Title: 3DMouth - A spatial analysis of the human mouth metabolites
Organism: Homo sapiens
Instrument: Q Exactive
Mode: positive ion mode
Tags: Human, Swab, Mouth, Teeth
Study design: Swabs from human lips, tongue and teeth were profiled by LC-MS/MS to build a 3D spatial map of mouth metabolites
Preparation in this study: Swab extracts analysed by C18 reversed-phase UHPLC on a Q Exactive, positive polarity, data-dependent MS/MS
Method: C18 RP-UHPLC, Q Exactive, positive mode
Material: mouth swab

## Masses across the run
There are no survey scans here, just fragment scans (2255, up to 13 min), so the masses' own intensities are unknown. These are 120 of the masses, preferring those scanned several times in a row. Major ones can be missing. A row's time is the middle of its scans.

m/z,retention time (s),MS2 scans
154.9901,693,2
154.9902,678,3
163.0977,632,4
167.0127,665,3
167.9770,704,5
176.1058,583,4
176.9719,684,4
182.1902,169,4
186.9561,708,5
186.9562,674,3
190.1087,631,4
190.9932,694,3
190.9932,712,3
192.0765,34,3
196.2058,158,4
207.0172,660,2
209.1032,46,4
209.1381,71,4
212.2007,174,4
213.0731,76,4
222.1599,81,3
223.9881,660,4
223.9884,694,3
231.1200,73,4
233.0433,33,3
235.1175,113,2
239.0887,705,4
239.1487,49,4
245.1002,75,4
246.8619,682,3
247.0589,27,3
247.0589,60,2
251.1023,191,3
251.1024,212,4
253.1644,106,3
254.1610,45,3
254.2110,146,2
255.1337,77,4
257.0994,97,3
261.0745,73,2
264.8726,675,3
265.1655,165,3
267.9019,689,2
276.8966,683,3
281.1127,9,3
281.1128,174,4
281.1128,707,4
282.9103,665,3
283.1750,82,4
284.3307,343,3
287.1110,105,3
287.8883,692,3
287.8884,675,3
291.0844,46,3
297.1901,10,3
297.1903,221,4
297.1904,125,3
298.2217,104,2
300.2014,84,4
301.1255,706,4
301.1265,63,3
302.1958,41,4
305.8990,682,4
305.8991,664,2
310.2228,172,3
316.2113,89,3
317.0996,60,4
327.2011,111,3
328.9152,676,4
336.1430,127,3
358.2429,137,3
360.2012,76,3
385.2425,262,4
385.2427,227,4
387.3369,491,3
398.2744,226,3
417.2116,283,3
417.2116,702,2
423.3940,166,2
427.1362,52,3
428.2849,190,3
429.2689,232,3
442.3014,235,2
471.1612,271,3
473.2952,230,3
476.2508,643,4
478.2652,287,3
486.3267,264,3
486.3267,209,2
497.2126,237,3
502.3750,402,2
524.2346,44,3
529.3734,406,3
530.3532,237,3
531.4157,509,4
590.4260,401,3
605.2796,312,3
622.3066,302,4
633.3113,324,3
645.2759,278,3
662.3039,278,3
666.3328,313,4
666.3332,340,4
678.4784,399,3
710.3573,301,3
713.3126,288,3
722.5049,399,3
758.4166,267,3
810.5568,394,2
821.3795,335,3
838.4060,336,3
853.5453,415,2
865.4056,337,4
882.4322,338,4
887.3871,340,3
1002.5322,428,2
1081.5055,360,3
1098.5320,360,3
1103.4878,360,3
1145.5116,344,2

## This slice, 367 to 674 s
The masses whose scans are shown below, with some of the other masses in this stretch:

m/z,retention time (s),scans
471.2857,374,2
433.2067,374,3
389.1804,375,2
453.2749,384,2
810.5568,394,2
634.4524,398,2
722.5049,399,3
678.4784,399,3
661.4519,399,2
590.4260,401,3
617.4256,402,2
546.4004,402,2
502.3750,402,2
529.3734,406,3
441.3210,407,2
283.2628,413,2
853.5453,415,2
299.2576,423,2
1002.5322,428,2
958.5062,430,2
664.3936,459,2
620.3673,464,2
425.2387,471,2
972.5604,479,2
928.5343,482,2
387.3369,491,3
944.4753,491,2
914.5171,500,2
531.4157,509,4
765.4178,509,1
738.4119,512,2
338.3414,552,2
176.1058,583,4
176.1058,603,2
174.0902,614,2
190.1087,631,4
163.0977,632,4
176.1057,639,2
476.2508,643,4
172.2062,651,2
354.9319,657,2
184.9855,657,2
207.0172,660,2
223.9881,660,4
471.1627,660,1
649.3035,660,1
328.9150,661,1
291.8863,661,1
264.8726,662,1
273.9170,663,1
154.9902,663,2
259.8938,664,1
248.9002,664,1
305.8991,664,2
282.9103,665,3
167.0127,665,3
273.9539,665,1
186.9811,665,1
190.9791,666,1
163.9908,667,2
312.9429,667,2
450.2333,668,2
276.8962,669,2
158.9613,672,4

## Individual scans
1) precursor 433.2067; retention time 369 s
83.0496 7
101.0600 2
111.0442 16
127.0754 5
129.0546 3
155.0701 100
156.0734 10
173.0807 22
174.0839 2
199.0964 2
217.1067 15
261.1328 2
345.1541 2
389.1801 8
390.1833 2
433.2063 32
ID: [M+H]+ of C20H32O10; best candidate, uncertain: 1,4,7,14,17,20-hexaoxacyclohexacosane-8,13,21,26-tetrone, O=C1CCCCC(=O)OCCOCCOC(=O)CCCCC(=O)OCCOCCO1. Estimated probability 0.67.
Peaks:
  83.0496 C5H7O+
  111.0442 C6H7O2+
  127.0754 C7H11O2+
  217.1067 C10H17O5+
  389.1801 C18H29O9+ (loss of C2H4O)
  433.2063 C20H33O10+ precursor
Ranked candidates for C20H32O10 [M+H]+:
  1,4,7,14,17,20-hexaoxacyclohexacosane-8,13,21,26-tetrone, O=C1CCCCC(=O)OCCOCCOC(=O)CCCCC(=O)OCCOCCO1 (0.67)
  not listed (0.33)

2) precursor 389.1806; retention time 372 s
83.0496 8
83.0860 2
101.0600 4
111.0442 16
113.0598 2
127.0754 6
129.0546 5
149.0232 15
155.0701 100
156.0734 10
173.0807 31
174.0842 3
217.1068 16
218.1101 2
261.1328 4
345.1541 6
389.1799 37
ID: [M+H]+ of C18H28O9; best candidate, uncertain: 1,4,7,14,17-pentaoxacyclotricosane-8,13,18,23-tetrone, O=C1CCCCC(=O)OCCOC(=O)CCCCC(=O)OCCOCCO1. Estimated probability 0.65.
Peaks:
  83.0496 C5H7O+
  111.0442 C6H7O2+
  127.0754 C7H11O2+
  129.0546 C6H9O3+
  149.0232 C8H5O3+
  217.1068 C10H17O5+ (loss of C8H12O4)
  261.1328 C12H21O6+ (loss of C6H8O3)
  345.1541 C16H25O8+ (loss of C2H4O)
  389.1799 C18H29O9+ precursor
Ranked candidates for C18H28O9 [M+H]+:
  1,4,7,14,17-pentaoxacyclotricosane-8,13,18,23-tetrone, O=C1CCCCC(=O)OCCOC(=O)CCCCC(=O)OCCOCCO1 (0.65)
  not listed (0.35)

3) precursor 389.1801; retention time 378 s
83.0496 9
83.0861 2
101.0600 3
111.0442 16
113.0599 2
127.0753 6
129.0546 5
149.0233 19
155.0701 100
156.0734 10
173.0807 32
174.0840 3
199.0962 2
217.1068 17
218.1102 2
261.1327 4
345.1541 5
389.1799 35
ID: [M+H]+ of C18H28O9; best candidate, uncertain: 1,4,7,14,17-pentaoxacyclotricosane-8,13,18,23-tetrone, O=C1CCCCC(=O)OCCOC(=O)CCCCC(=O)OCCOCCO1. Estimated probability 0.65.
Peaks:
  83.0496 C5H7O+
  111.0442 C6H7O2+
  127.0753 C7H11O2+
  129.0546 C6H9O3+
  149.0233 C8H5O3+
  217.1068 C10H17O5+ (loss of C8H12O4)
  345.1541 C16H25O8+ (loss of C2H4O)
  389.1799 C18H29O9+ precursor
Ranked candidates for C18H28O9 [M+H]+:
  1,4,7,14,17-pentaoxacyclotricosane-8,13,18,23-tetrone, O=C1CCCCC(=O)OCCOC(=O)CCCCC(=O)OCCOCCO1 (0.65)
  not listed (0.35)

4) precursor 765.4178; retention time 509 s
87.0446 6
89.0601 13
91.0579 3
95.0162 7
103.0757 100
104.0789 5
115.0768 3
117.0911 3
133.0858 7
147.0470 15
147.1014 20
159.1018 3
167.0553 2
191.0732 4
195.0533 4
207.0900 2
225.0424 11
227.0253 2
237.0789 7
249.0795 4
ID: By mass alone: 89.0601 C4H9O2+, 87.0446 C4H7O2+.

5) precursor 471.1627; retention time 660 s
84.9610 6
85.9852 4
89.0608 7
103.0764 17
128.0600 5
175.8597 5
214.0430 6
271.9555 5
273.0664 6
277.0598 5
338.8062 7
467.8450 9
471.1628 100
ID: Best ion formula, uncertain: C20H32KO10+. Another ion of the same compound would help confirm this.

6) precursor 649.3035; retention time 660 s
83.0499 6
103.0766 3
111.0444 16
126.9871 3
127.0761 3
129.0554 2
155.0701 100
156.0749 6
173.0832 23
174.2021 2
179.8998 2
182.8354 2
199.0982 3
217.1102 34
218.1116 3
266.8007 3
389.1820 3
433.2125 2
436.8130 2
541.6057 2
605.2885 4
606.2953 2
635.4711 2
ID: Best ion formula, uncertain: C30H49O15+. Estimated probability 0.66.
Peaks:
  83.0499 C5H7O+
  111.0444 C6H7O2+
  217.1102 C10H17O5+
  605.2885 C28H45O14+ (loss of C2H4O)
Ranked candidates for C30H48O15 [M+H]+:
  O=C1CCCCC(=O)OCCOCCOC(=O)CCCCC(=O)OCCOCCOC(=O)CCCCC(=O)OCCOCCO1 (in silico) (0.22)
  not listed (0.78)

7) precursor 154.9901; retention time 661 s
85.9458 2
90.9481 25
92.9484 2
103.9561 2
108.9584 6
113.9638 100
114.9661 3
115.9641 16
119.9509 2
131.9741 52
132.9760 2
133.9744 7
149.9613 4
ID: Likely inorganic or metal-containing ion. Estimated probability 0.80.

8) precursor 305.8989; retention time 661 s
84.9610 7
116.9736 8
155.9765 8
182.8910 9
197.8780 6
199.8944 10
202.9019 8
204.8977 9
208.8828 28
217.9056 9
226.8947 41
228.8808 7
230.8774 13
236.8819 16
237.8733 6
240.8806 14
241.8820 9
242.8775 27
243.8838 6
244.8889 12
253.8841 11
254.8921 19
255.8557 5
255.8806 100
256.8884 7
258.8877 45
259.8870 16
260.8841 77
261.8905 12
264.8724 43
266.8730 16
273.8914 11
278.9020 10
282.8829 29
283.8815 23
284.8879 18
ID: Likely inorganic or metal-containing ion. Estimated probability 0.80.

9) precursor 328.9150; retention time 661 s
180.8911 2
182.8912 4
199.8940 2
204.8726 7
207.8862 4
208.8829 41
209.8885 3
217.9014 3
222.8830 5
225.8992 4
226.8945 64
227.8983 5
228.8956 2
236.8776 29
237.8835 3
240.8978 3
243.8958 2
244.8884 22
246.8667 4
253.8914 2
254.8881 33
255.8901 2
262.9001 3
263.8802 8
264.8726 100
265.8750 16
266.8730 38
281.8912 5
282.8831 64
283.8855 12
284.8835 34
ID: Likely inorganic or metal-containing ion. Estimated probability 0.80.

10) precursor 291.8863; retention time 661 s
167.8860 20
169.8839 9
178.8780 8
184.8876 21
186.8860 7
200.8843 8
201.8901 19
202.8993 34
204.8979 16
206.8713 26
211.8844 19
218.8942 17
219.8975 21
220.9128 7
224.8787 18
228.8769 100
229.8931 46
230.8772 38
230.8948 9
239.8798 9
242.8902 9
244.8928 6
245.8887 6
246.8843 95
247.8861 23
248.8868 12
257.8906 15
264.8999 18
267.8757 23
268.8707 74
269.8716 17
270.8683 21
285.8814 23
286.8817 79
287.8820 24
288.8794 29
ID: Likely inorganic or metal-containing ion. Estimated probability 0.80.

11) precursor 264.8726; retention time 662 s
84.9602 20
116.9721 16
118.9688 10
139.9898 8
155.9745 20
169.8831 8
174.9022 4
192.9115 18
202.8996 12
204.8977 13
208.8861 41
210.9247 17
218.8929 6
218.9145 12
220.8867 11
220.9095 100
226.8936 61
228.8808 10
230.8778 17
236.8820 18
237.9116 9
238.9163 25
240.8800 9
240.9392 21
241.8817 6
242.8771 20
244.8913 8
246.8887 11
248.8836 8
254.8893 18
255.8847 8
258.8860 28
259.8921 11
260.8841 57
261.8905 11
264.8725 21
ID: Likely inorganic or metal-containing ion. Estimated probability 0.80.

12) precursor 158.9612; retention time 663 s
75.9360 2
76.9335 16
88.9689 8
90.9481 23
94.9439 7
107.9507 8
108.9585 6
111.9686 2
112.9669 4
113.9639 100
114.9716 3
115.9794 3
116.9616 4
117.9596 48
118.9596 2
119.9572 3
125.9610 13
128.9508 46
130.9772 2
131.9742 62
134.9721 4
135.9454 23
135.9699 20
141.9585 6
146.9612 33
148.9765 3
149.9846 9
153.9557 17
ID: Likely inorganic or metal-containing ion. Estimated probability 0.80.

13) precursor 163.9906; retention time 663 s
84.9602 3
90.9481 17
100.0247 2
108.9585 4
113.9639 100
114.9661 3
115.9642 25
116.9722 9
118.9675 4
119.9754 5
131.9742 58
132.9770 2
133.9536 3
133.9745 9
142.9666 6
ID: Likely inorganic or metal-containing ion. Estimated probability 0.80.

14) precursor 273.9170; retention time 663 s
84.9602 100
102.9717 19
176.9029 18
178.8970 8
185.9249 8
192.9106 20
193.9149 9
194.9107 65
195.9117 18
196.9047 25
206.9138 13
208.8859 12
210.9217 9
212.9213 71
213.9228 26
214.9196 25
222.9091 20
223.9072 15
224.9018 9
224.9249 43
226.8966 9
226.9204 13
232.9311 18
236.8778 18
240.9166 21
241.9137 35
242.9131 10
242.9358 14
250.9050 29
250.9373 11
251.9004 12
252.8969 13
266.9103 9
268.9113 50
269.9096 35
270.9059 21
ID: Likely inorganic or metal-containing ion. Estimated probability 0.80.

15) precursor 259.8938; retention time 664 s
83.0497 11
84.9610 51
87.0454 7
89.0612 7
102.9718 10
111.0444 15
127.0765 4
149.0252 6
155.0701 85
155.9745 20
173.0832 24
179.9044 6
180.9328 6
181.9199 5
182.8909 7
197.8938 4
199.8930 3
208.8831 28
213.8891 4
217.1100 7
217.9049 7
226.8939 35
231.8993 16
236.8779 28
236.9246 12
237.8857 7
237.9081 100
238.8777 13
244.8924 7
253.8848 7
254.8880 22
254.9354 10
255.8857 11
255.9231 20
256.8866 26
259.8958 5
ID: Likely inorganic or metal-containing ion. Estimated probability 0.80.

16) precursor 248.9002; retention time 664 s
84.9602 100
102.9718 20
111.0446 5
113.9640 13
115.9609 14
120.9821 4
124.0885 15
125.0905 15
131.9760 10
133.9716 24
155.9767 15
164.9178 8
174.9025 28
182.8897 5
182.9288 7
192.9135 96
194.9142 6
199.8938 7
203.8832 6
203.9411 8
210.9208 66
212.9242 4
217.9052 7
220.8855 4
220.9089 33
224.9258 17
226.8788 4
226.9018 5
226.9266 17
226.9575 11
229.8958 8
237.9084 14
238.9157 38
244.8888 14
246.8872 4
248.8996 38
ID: Likely inorganic or metal-containing ion. Estimated probability 0.80.

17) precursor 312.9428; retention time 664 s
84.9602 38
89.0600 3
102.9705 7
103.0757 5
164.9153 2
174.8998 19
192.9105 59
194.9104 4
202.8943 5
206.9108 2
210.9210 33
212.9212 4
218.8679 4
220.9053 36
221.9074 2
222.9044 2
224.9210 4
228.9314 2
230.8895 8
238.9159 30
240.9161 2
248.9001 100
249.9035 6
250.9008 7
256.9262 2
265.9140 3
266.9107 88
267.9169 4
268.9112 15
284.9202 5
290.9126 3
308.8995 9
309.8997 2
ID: Likely inorganic or metal-containing ion. Estimated probability 0.80.

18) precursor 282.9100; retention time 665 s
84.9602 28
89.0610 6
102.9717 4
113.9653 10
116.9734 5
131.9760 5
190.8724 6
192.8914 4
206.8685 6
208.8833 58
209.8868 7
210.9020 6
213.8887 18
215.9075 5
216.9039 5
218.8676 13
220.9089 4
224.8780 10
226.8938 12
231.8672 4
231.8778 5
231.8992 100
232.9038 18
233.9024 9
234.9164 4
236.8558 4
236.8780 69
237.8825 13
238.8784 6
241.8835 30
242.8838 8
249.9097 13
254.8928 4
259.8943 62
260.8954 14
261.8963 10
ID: Likely inorganic or metal-containing ion. Estimated probability 0.80.

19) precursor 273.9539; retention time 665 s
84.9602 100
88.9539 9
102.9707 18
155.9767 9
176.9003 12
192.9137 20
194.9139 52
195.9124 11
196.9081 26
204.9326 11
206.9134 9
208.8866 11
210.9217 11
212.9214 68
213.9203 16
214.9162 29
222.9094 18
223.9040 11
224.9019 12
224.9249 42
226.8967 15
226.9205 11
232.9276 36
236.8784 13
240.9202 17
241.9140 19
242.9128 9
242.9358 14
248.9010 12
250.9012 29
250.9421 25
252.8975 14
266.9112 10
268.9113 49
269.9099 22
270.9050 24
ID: Likely inorganic or metal-containing ion. Estimated probability 0.80.

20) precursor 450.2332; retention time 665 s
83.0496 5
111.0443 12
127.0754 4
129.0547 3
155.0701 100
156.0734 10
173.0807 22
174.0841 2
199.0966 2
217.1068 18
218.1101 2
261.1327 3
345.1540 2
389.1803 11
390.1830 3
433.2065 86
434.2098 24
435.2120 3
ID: Likely 1,4,7,14,17,20-hexaoxacyclohexacosane-8,13,21,26-tetrone, O=C1CCCCC(=O)OCCOCCOC(=O)CCCCC(=O)OCCOCCO1 (C20H32O10, [M+NH4]+). Estimated probability 0.74.
Peaks:
  83.0496 C5H7O+
  111.0443 C6H7O2+
  217.1068 C10H17O5+
  389.1803 C18H29O9+ (loss of C2H7NO)
  433.2065 C20H33O10+ (loss of NH3)
Ranked candidates for C20H32O10 [M+NH4]+:
  1,4,7,14,17,20-hexaoxacyclohexacosane-8,13,21,26-tetrone, O=C1CCCCC(=O)OCCOCCOC(=O)CCCCC(=O)OCCOCCO1 (0.74)
  not listed (0.26)

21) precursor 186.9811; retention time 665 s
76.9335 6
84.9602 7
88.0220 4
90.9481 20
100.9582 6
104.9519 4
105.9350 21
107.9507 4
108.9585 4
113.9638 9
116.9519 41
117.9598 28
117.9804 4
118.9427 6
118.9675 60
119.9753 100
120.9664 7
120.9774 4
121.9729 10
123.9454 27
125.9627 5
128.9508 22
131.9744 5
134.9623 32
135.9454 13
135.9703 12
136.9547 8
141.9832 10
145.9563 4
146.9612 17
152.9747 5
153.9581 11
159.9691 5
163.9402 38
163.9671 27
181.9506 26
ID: Likely inorganic or metal-containing ion. Estimated probability 0.80.

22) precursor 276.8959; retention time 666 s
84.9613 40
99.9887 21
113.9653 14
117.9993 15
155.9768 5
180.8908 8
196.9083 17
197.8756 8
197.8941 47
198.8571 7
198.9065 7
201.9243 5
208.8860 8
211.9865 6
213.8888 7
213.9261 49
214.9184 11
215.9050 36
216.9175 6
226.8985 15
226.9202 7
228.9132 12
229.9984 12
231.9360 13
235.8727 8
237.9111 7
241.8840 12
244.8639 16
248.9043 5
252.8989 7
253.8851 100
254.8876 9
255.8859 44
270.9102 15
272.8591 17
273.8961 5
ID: Reads as iron adduct ion (FeC5H3NO7S+). Estimated probability 0.87.

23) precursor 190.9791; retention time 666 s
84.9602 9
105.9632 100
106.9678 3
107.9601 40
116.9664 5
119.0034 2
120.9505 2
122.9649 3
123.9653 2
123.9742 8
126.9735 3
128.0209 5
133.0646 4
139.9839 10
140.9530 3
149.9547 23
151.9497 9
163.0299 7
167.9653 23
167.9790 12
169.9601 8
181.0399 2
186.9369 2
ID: Likely inorganic or metal-containing ion. Estimated probability 0.80.

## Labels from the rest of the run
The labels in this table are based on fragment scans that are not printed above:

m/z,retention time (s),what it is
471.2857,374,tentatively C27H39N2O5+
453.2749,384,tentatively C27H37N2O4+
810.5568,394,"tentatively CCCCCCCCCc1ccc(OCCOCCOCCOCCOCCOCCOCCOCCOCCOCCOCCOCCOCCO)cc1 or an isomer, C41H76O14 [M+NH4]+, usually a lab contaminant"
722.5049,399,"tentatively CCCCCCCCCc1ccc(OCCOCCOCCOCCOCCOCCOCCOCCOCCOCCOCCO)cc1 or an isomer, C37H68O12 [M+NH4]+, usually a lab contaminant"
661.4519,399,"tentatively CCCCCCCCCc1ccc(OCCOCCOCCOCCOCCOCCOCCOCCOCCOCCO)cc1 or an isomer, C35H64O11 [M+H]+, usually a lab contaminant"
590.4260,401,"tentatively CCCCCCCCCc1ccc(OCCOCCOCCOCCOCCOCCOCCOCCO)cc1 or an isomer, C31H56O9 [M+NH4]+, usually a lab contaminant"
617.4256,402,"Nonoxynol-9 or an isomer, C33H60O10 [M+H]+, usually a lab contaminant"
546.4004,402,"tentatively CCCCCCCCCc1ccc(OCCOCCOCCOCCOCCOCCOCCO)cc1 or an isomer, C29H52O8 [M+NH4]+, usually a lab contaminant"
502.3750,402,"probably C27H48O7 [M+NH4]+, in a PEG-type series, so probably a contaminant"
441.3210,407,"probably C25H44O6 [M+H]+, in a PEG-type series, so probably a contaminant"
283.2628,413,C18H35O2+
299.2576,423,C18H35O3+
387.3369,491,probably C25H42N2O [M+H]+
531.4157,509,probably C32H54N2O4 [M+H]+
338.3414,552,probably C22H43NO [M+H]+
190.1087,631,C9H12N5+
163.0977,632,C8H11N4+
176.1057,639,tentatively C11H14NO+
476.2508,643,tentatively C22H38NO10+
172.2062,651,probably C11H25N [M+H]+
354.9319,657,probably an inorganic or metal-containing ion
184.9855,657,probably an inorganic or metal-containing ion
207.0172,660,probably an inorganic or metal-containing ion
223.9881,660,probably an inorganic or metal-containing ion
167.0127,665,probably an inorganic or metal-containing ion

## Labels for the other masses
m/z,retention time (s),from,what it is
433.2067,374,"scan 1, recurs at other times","tentatively 1,4,7,14,17,20-hexaoxacyclohexacosane-8,13,21,26-tetrone, C20H32O10 [M+H]+, usually a lab contaminant (perhaps background, or a peak's tail)"
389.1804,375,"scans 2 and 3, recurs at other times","tentatively 1,4,7,14,17-pentaoxacyclotricosane-8,13,18,23-tetrone, C18H28O9 [M+H]+, usually a lab contaminant (perhaps background, or a peak's tail)"
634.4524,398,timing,"probably [M+NH4]+ of the molecule that gives 617.4256 (Nonoxynol-9 or an isomer), usually a lab contaminant"
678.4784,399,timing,"probably [M+NH4]+ of the molecule that gives 661.4519 (C35H64O11), usually a lab contaminant"
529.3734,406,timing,"probably [M+H]+ of the molecule that gives 546.4004 (tentatively CCCCCCCCCc1ccc(OCCOCCOCCOCCOCCOCCOCCO)cc1 or an isomer), usually a lab contaminant"
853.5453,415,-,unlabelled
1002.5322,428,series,"likely an ethoxylated polymer, in a series with steps of C2H4O"
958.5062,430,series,"likely an ethoxylated polymer, in a series with steps of C2H4O"
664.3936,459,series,"likely an ethoxylated polymer, in a series with steps of C2H4O"
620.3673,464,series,"likely an ethoxylated polymer, in a series with steps of C2H4O"
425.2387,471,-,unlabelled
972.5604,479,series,"likely an ethoxylated polymer, in a series with steps of C2H4O"
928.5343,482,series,"likely an ethoxylated polymer, in a series with steps of C2H4O"
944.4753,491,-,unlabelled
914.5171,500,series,"likely an ethoxylated polymer, in a series with steps of C2H4O"
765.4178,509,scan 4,unlabelled
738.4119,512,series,"likely an ethoxylated polymer, in a series with steps of C2H4O"
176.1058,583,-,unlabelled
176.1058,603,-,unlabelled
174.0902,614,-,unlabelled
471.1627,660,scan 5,tentatively C20H32KO10+
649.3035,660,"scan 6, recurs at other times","tentatively C30H49O15+ (perhaps background, or a peak's tail)"
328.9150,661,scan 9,probably an inorganic or metal-containing ion
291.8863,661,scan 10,probably an inorganic or metal-containing ion
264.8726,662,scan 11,probably an inorganic or metal-containing ion
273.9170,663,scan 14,probably an inorganic or metal-containing ion
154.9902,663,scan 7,probably an inorganic or metal-containing ion
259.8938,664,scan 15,probably an inorganic or metal-containing ion
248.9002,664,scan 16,probably an inorganic or metal-containing ion
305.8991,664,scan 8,probably an inorganic or metal-containing ion
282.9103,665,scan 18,probably an inorganic or metal-containing ion
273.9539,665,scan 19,probably an inorganic or metal-containing ion
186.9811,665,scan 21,probably an inorganic or metal-containing ion
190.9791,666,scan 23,probably an inorganic or metal-containing ion
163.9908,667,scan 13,probably an inorganic or metal-containing ion
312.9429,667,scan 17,probably an inorganic or metal-containing ion
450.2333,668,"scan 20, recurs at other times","likely 1,4,7,14,17,20-hexaoxacyclohexacosane-8,13,21,26-tetrone, C20H32O10 [M+NH4]+, usually a lab contaminant (perhaps background, or a peak's tail)"
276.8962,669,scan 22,probably an iron adduct ion
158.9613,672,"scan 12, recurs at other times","probably an inorganic or metal-containing ion (perhaps background, or a peak's tail)"

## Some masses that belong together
- At 399 s, 2 masses probably come from one molecule, tentatively CCCCCCCCCc1ccc(OCCOCCOCCOCCOCCOCCOCCOCCOCCOCCO)cc1 or an isomer (C35H64O11), usually a lab contaminant: 661.4519 [M+H]+ and 678.4784 [M+NH4]+.
- At 402 s, 2 masses probably come from one molecule, Nonoxynol-9 or an isomer (C33H60O10), usually a lab contaminant: 617.4256 [M+H]+ and 634.4524 [M+NH4]+.
- At 402 s, 2 masses probably come from one molecule, tentatively CCCCCCCCCc1ccc(OCCOCCOCCOCCOCCOCCOCCO)cc1 or an isomer (C29H52O8), usually a lab contaminant: 546.4004 [M+NH4]+ and 529.3734 [M+H]+.